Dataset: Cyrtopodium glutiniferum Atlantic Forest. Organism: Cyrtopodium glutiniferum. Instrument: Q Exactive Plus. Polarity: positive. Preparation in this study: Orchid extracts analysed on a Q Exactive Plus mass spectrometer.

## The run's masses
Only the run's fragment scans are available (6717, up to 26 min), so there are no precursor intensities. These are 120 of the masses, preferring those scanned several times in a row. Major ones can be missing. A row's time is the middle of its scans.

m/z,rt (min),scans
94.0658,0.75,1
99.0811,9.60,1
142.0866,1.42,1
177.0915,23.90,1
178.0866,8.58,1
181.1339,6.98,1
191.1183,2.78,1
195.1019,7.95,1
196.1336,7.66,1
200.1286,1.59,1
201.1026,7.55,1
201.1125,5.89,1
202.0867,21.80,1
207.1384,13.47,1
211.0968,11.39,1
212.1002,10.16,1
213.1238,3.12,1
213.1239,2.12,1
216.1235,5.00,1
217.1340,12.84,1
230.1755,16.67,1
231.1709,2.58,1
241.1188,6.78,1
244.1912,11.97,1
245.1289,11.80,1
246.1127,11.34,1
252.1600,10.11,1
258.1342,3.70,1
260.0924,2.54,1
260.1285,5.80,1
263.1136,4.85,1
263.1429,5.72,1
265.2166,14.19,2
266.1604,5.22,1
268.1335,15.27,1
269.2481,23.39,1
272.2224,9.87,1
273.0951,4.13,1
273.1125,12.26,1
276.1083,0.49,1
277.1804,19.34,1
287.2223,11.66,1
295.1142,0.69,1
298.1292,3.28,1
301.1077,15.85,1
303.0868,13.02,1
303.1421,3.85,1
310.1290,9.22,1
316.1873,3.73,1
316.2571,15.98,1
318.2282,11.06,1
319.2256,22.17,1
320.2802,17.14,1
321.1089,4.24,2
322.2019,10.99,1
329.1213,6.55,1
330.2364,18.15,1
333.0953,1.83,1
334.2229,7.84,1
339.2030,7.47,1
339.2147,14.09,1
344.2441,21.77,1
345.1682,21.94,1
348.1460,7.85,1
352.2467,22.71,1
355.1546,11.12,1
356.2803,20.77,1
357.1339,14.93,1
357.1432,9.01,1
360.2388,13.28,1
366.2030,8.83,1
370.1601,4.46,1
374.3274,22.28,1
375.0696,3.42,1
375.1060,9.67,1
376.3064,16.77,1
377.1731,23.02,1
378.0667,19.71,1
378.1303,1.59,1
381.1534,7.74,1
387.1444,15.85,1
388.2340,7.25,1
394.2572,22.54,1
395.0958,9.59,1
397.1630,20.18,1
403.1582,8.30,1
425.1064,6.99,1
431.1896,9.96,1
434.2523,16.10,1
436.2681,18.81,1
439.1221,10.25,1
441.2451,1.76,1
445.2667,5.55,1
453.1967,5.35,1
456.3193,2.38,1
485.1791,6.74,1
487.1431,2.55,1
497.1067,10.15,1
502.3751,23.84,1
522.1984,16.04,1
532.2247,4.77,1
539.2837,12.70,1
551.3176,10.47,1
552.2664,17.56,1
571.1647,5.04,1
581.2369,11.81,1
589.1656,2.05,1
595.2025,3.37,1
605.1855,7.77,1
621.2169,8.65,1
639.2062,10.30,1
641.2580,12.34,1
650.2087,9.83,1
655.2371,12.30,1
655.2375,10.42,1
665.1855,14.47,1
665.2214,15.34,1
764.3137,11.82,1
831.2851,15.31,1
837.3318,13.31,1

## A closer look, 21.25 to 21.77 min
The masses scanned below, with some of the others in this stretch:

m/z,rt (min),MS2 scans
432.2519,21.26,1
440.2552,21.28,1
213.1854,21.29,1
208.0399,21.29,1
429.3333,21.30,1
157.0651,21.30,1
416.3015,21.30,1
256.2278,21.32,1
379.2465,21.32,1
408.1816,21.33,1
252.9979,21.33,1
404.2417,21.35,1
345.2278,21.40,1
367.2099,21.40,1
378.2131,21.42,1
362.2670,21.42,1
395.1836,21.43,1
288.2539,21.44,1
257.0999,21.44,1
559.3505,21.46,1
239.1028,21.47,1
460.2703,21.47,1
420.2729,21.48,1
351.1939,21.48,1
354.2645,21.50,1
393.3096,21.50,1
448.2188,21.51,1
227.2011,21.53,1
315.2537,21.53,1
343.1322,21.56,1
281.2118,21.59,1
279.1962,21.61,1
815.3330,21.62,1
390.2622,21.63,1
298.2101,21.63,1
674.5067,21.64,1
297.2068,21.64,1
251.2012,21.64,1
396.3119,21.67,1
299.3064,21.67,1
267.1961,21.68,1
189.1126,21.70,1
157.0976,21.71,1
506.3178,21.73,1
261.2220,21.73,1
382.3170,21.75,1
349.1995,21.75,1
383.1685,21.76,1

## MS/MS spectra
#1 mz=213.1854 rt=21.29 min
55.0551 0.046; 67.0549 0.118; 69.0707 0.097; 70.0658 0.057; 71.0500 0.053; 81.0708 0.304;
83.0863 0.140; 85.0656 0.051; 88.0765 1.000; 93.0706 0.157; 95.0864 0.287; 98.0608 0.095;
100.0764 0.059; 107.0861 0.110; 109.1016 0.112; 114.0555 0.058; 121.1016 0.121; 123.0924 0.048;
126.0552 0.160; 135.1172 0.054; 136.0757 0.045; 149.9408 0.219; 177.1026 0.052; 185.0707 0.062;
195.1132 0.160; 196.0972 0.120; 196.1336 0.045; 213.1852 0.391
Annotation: Likely formula C13H24O2 ([M+H]+, ion C13H25O2+).

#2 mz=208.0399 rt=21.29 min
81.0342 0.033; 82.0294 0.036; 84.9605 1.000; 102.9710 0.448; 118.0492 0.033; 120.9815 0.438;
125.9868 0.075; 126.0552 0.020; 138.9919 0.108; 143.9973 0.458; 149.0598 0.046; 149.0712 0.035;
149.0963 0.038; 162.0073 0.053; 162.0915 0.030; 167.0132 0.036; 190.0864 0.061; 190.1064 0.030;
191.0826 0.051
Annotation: Probably not a sample metabolite as such: calcium adduct ion, CaC7H10N3O2+.

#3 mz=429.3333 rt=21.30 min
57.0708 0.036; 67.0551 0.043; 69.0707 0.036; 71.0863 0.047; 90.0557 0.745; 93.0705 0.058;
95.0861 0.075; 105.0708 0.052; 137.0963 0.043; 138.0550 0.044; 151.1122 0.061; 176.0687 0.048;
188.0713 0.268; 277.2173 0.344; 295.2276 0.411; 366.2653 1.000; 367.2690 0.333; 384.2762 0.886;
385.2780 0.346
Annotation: Tentative formulas, best first: C23H45N2O5+, score 0.71. Top candidate: [M+H]+ of C23H44N2O5. Assuming C23H45N2O5+: fragment formulas: 384.2762 C21H38NO5+, 366.2653 C21H36NO4+, 295.2276 C18H31O3+, 188.0713 C11H10NO2+, 151.1122 C10H15O+, 138.0550 C7H8NO2+, 137.0963 C9H13O+, 105.0708 C8H9+, 95.0861 C7H11+, 93.0705 C7H9+, 90.0557 C3H8NO2+, 71.0863 C5H11+, 67.0551 C5H7+. Losses from the precursor: C2H7N to 384.2762.

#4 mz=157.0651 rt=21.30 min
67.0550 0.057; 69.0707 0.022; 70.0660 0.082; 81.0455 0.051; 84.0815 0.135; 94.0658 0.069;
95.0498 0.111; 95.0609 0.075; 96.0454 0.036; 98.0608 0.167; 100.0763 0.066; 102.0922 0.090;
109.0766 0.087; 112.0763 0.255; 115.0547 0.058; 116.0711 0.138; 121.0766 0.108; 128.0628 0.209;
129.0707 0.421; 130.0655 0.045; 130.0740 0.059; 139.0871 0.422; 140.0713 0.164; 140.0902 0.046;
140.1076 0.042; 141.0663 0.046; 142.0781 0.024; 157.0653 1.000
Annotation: Losses from the precursor: CO to 129.0707, C2H2O to 115.0547. Low-mass fragments fit 129.0707 C10H9+, 115.0547 C9H7+, 94.0658 C6H8N+, 84.0815 C5H10N+, 69.0707 C5H9+, 67.0550 C5H7+. Commonly read as 84.0815 (lysine or pipecolate immonium), though other structures fit.

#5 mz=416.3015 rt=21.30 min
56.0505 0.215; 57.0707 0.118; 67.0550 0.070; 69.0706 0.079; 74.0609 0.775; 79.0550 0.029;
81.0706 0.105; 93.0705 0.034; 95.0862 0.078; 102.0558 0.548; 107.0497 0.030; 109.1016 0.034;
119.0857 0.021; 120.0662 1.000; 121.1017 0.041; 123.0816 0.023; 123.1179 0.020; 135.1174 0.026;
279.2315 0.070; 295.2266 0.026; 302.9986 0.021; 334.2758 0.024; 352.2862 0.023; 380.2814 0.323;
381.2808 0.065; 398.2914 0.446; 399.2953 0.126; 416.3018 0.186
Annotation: Level 3: related to the [M+H]+ ion of 3-hydroxytetradecanoyl homoserine, CCCCCCCCCCCC(O)CC(=O)NC(CCO)C(=O)O, with +C4H6O (+70.0419 Da). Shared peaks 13, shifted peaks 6. Ion C22H42NO6+, neutral C22H41NO6. The link is tentative.
Peak formulas, by exact mass:
- 416.3018 = C22H42NO6+ precursor
- 398.2914 = C22H40NO5+
- 380.2814 = C22H38NO4+
- 352.2862 = C21H38NO3+
- 334.2758 = C21H36NO2+
- 135.1174 = C10H15+
- 123.1179 = C9H15+
- 121.1017 = C9H13+
- 120.0662 = C4H10NO3+
- 109.1016 = C8H13+
- 102.0558 = C4H8NO2+
- 95.0862 = C7H11+
- 93.0705 = C7H9+
- 81.0706 = C6H9+
- 79.0550 = C6H7+
- 74.0609 = C3H8NO+
- 69.0706 = C5H9+
- 67.0550 = C5H7+
- 57.0707 = C4H9+
- 56.0505 = C3H6N+

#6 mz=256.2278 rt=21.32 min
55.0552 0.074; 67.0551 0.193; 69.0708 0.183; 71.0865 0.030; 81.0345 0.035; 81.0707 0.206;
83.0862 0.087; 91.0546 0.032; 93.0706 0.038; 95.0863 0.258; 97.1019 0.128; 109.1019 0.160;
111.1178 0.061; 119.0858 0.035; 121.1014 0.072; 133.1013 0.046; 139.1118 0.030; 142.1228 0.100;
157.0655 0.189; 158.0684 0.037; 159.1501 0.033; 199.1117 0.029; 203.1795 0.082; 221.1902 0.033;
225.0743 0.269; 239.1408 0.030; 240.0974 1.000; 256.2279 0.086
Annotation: Likely formula C15H26O2 ([M+NH4]+, ion C15H30NO2+). Some main peaks are unassigned, so the spectrum may be mixed.

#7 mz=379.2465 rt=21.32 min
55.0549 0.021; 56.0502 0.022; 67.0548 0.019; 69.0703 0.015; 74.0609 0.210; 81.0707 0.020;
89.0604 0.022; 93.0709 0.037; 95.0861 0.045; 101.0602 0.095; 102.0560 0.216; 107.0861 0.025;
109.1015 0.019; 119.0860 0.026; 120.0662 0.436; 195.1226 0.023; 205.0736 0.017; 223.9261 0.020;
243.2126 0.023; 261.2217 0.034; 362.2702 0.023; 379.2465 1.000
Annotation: Low-mass fragments fit 120.0662 C4H10NO3+, 119.0860 C9H11+, 107.0861 C8H11+, 102.0560 C4H8NO2+, 101.0602 C5H9O2+, 95.0861 C7H11+, 93.0709 C7H9+, 89.0604 C4H9O2+, 74.0609 C3H8NO+.

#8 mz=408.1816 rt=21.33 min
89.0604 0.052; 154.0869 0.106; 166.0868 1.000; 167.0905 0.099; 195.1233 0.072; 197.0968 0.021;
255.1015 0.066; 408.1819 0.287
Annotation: C24H26NO5+ fits the precursor's mass; [M+H]+ of C24H25NO5. Structure not assigned.
Peak formulas, by exact mass:
- 408.1819 = C24H26NO5+ precursor
- 166.0868 = C9H12NO2+
- 154.0869 = C8H12NO2+

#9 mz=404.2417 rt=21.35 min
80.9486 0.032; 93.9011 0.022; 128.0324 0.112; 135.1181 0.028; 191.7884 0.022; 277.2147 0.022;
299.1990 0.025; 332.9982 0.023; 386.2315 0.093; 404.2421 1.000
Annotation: Tentative composition C21H35NNaO5+.
Peak formulas, by exact mass:
- 404.2421 = C21H35NNaO5+ precursor
- 386.2315 = C21H33NNaO4+
- 299.1990 = C18H28NaO2+
- 277.2147 = C16H30NaO2+
- 135.1181 = C10H15+
- 128.0324 = C3H7NNaO3+

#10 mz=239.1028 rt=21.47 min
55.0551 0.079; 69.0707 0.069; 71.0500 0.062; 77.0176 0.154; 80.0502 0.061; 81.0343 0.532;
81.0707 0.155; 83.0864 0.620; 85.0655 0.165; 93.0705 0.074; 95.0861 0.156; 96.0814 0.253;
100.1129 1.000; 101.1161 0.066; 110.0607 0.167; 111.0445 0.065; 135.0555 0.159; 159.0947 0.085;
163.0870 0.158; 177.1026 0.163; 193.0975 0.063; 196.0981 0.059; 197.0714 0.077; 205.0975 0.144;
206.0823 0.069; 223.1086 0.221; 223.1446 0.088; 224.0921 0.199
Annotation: Tentative composition C11H15N2O4+. This spectrum alone may not be enough to confirm it.
Peak formulas, by exact mass:
- 196.0981 = C10H14NO3+
- 193.0975 = C10H13N2O2+
- 177.1026 = C10H13N2O+
- 163.0870 = C9H11N2O+
- 135.0555 = C7H7N2O+
- 111.0445 = C6H7O2+
- 110.0607 = C6H8NO+
- 96.0814 = C6H10N+
- 95.0861 = C7H11+
- 93.0705 = C7H9+
- 85.0655 = C5H9O+
- 83.0864 = C6H11+
- 81.0707 = C6H9+
- 81.0343 = C5H5O+
- 80.0502 = C5H6N+
- 71.0500 = C4H7O+
- 69.0707 = C5H9+
- 55.0551 = C4H7+

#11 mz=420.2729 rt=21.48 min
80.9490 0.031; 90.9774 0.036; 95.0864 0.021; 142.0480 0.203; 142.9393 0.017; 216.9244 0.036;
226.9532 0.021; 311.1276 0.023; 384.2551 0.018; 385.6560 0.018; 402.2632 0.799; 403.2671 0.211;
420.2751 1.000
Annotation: Likely formula C22H39NO5 ([M+Na]+, ion C22H39NNaO5+).
Peak formulas, by exact mass:
- 420.2751 = C22H39NNaO5+ precursor
- 402.2632 = C22H37NNaO4+
- 142.0480 = C4H9NNaO3+

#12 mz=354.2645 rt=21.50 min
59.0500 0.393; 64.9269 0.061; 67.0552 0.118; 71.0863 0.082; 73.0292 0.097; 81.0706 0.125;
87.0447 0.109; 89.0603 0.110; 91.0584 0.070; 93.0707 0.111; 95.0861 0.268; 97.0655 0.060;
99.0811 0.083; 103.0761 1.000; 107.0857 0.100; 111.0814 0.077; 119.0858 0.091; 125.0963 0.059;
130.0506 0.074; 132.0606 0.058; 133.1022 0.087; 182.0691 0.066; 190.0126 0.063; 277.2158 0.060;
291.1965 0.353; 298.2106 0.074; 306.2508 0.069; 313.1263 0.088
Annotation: Likely formula C20H32O4 ([M+NH4]+, ion C20H36NO4+).
Peak formulas, by exact mass:
- 291.1965 = C18H27O3+
- 133.1022 = C10H13+
- 125.0963 = C8H13O+
- 119.0858 = C9H11+
- 111.0814 = C7H11O+
- 107.0857 = C8H11+
- 103.0761 = C5H11O2+
- 99.0811 = C6H11O+
- 97.0655 = C6H9O+
- 95.0861 = C7H11+
- 93.0707 = C7H9+
- 87.0447 = C4H7O2+
- 81.0706 = C6H9+
- 73.0292 = C3H5O2+
- 71.0863 = C5H11+
- 67.0552 = C5H7+
- 59.0500 = C3H7O+

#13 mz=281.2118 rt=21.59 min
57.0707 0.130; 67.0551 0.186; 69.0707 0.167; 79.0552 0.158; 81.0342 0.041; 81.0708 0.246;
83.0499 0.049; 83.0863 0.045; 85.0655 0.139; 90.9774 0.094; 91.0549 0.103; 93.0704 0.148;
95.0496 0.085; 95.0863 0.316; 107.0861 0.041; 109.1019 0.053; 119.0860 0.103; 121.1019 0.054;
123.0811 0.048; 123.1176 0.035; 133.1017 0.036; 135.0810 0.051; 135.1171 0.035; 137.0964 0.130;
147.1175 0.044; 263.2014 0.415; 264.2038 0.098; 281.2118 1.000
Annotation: The ion is C17H29O3+.
Peak formulas, by exact mass:
- 281.2118 = C17H29O3+ precursor
- 263.2014 = C17H27O2+
- 147.1175 = C11H15+
- 137.0964 = C9H13O+
- 135.1171 = C10H15+
- 135.0810 = C9H11O+
- 133.1017 = C10H13+
- 123.1176 = C9H15+
- 123.0811 = C8H11O+
- 121.1019 = C9H13+
- 119.0860 = C9H11+
- 109.1019 = C8H13+
- 107.0861 = C8H11+
- 95.0863 = C7H11+
- 95.0496 = C6H7O+
- 93.0704 = C7H9+
- 91.0549 = C7H7+
- 85.0655 = C5H9O+
- 83.0863 = C6H11+
- 83.0499 = C5H7O+
- 81.0708 = C6H9+
- 81.0342 = C5H5O+
- 79.0552 = C6H7+
- 69.0707 = C5H9+
- 67.0551 = C5H7+
- 57.0707 = C4H9+

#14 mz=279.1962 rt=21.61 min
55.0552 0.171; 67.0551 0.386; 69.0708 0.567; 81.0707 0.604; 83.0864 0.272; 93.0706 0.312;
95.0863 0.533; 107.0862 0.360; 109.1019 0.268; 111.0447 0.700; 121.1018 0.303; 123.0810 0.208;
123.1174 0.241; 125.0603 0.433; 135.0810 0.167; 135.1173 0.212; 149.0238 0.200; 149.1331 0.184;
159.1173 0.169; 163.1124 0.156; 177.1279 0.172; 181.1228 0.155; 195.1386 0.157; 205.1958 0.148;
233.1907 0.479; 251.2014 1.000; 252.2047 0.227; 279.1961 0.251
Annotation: The ion is C17H27O3+.
Peak formulas, by exact mass:
- 279.1961 = C17H27O3+ precursor
- 251.2014 = C16H27O2+
- 233.1907 = C16H25O+
- 205.1958 = C15H25+
- 195.1386 = C12H19O2+
- 181.1228 = C11H17O2+
- 177.1279 = C12H17O+
- 163.1124 = C11H15O+
- 159.1173 = C12H15+
- 149.1331 = C11H17+
- 135.1173 = C10H15+
- 135.0810 = C9H11O+
- 125.0603 = C7H9O2+
- 123.1174 = C9H15+
- 123.0810 = C8H11O+
- 121.1018 = C9H13+
- 111.0447 = C6H7O2+
- 109.1019 = C8H13+
- 107.0862 = C8H11+
- 95.0863 = C7H11+
- 93.0706 = C7H9+
- 83.0864 = C6H11+
- 81.0707 = C6H9+
- 69.0708 = C5H9+
- 67.0551 = C5H7+
- 55.0552 = C4H7+

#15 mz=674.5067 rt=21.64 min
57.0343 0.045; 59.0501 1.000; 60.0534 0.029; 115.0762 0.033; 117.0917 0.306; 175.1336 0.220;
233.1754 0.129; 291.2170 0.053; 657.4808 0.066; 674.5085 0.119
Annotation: C33H68O12, seen as [M+NH4]+; assigned to PPG (11), CC(O)COC(C)COC(C)COC(C)COC(C)COC(C)COC(C)COC(C)COC(C)COC(C)COC(C)CO.
Structure candidates for C33H68O12 [M+NH4]+, most likely first:
- 93% PPG (11), CC(O)COC(C)COC(C)COC(C)COC(C)COC(C)COC(C)COC(C)COC(C)COC(C)COC(C)CO
- 7% not listed
Peak formulas, by exact mass:
- 674.5085 = C33H72NO12+ precursor
- 657.4808 = C33H69O12+
- 233.1754 = C12H25O4+
- 175.1336 = C9H19O3+
- 117.0917 = C6H13O2+
- 59.0501 = C3H7O+
- 57.0343 = C3H5O+

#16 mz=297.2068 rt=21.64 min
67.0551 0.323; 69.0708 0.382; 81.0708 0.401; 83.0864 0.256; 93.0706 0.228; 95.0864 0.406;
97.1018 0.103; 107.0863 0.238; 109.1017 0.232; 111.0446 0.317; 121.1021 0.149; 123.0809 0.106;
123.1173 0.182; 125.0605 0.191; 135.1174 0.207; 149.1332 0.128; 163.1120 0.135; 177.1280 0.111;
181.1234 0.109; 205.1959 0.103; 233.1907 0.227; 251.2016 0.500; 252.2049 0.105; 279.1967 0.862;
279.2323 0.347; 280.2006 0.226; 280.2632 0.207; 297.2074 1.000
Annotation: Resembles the [M+H]+ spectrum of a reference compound (O=C(O)CCCCCCCCCCC(=O)CCCCC(=O)O, m/z 315.2166); the precursor differs by -H2O. 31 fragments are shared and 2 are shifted. That gives C17H29O4+. The formula is firmer than the structure.
Peak formulas, by exact mass:
- 297.2074 = C17H29O4+ precursor
- 279.1967 = C17H27O3+
- 251.2016 = C16H27O2+
- 233.1907 = C16H25O+
- 177.1280 = C12H17O+
- 163.1120 = C11H15O+
- 149.1332 = C11H17+
- 135.1174 = C10H15+
- 123.1173 = C9H15+
- 123.0809 = C8H11O+
- 121.1021 = C9H13+
- 109.1017 = C8H13+
- 107.0863 = C8H11+
- 97.1018 = C7H13+
- 95.0864 = C7H11+
- 93.0706 = C7H9+
- 83.0864 = C6H11+
- 81.0708 = C6H9+
- 69.0708 = C5H9+
- 67.0551 = C5H7+

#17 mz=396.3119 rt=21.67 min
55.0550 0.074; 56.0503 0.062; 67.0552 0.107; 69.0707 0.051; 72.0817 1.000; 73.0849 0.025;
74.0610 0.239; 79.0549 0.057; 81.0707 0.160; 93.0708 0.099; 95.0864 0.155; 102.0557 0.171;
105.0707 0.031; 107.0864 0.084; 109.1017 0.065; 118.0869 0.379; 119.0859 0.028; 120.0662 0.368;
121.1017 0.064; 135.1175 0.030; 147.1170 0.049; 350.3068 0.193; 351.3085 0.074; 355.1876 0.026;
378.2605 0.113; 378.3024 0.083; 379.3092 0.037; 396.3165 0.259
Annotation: The ion is C23H42NO4+.
Peak formulas, by exact mass:
- 396.3165 = C23H42NO4+ precursor
- 378.3024 = C23H40NO3+
- 350.3068 = C22H40NO2+
- 147.1170 = C11H15+
- 121.1017 = C9H13+
- 120.0662 = C4H10NO3+
- 118.0869 = C5H12NO2+
- 109.1017 = C8H13+
- 107.0864 = C8H11+
- 102.0557 = C4H8NO2+
- 95.0864 = C7H11+
- 93.0708 = C7H9+
- 81.0707 = C6H9+
- 79.0549 = C6H7+
- 74.0610 = C3H8NO+
- 72.0817 = C4H10N+
- 69.0707 = C5H9+
- 67.0552 = C5H7+
- 56.0503 = C3H6N+
- 55.0550 = C4H7+

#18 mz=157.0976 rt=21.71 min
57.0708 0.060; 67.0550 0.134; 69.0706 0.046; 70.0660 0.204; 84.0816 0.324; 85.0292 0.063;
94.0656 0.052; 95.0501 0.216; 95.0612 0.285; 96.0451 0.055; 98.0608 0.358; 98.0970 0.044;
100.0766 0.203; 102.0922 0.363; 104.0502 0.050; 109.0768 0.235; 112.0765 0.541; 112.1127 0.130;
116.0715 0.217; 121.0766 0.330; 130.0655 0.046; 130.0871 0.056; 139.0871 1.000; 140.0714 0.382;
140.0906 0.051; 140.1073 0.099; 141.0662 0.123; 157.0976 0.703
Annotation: The ion is C7H13N2O2+.
Peak formulas, by exact mass:
- 157.0976 = C7H13N2O2+ precursor
- 141.0662 = C6H9N2O2+
- 140.0714 = C7H10NO2+
- 139.0871 = C7H11N2O+
- 130.0871 = C6H12NO2+
- 121.0766 = C7H9N2+
- 116.0715 = C5H10NO2+
- 112.0765 = C6H10NO+
- 109.0768 = C6H9N2+
- 104.0502 = C7H6N+
- 102.0922 = C5H12NO+
- 100.0766 = C5H10NO+
- 98.0970 = C6H12N+
- 98.0608 = C5H8NO+
- 96.0451 = C5H6NO+
- 95.0612 = C5H7N2+
- 95.0501 = C6H7O+
- 94.0656 = C6H8N+
- 85.0292 = C4H5O2+
- 84.0816 = C5H10N+
- 70.0660 = C4H8N+
- 69.0706 = C5H9+
- 67.0550 = C5H7+
- 57.0708 = C4H9+

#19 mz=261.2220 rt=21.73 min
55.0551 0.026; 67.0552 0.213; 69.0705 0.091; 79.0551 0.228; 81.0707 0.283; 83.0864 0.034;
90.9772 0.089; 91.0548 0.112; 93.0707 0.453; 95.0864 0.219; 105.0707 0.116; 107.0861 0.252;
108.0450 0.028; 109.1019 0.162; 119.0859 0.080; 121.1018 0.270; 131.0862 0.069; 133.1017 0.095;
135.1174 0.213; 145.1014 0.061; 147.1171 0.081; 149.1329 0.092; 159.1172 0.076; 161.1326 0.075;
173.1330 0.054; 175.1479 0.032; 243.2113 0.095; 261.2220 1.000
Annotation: The ion is C18H29O+.
Peak formulas, by exact mass:
- 261.2220 = C18H29O+ precursor
- 243.2113 = C18H27+
- 173.1330 = C13H17+
- 161.1326 = C12H17+
- 159.1172 = C12H15+
- 149.1329 = C11H17+
- 147.1171 = C11H15+
- 145.1014 = C11H13+
- 135.1174 = C10H15+
- 133.1017 = C10H13+
- 131.0862 = C10H11+
- 121.1018 = C9H13+
- 119.0859 = C9H11+
- 109.1019 = C8H13+
- 107.0861 = C8H11+
- 105.0707 = C8H9+
- 95.0864 = C7H11+
- 93.0707 = C7H9+
- 91.0548 = C7H7+
- 83.0864 = C6H11+
- 81.0707 = C6H9+
- 79.0551 = C6H7+
- 69.0705 = C5H9+
- 67.0552 = C5H7+
- 55.0551 = C4H7+

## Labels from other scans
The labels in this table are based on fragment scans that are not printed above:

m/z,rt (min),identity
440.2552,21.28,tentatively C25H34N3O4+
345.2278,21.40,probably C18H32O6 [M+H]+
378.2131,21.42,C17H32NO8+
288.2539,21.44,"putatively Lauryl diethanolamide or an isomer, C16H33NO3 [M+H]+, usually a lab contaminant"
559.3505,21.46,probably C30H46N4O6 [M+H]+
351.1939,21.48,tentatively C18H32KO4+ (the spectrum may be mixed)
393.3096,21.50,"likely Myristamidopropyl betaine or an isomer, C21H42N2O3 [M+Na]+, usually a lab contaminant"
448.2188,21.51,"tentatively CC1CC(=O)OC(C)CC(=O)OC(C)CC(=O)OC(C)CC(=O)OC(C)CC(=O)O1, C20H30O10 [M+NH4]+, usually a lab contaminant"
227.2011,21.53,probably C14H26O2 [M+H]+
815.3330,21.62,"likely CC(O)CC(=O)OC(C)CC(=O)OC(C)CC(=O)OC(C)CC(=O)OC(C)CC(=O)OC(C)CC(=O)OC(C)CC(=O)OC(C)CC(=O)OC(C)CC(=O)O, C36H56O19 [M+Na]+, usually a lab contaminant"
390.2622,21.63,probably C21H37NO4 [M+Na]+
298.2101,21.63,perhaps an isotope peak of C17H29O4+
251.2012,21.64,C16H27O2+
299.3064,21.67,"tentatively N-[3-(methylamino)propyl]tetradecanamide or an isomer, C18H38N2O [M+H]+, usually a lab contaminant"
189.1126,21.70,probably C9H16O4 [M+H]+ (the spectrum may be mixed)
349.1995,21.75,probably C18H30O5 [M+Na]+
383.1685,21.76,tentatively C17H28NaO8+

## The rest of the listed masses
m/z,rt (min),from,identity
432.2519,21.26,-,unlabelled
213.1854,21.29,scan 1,probably C13H24O2 [M+H]+
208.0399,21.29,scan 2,probably a calcium adduct ion
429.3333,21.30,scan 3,unlabelled
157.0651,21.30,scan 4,unlabelled
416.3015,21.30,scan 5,probably C22H41NO6 [M+H]+
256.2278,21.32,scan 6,probably C15H26O2 [M+NH4]+ (the spectrum may be mixed)
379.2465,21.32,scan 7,unlabelled
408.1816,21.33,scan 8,probably C24H25NO5 [M+H]+
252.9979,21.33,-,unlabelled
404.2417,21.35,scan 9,tentatively C21H35NNaO5+
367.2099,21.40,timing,probably [M+Na]+ of the molecule that gives 345.2278 (C18H32O6)
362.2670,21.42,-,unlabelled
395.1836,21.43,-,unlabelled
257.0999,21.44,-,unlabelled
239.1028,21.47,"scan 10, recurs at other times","tentatively C11H15N2O4+ (perhaps background, or a peak's tail)"
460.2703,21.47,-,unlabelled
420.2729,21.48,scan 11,probably C22H39NO5 [M+Na]+
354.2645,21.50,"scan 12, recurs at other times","probably C20H32O4 [M+NH4]+ (perhaps background, or a peak's tail)"
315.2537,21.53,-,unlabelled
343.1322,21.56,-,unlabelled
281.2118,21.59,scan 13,C17H29O3+
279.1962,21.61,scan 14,C17H27O3+
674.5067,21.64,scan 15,"PPG (11), C33H68O12 [M+NH4]+, usually a lab contaminant"
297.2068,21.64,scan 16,C17H29O4+
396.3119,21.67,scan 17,C23H42NO4+
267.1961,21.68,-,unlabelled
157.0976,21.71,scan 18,C7H13N2O2+
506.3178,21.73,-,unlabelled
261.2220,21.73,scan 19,C18H29O+
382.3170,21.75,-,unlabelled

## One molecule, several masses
- At 21.40 min, 2 masses probably come from one molecule, C18H32O6: 345.2278 [M+H]+ and 367.2099 [M+Na]+.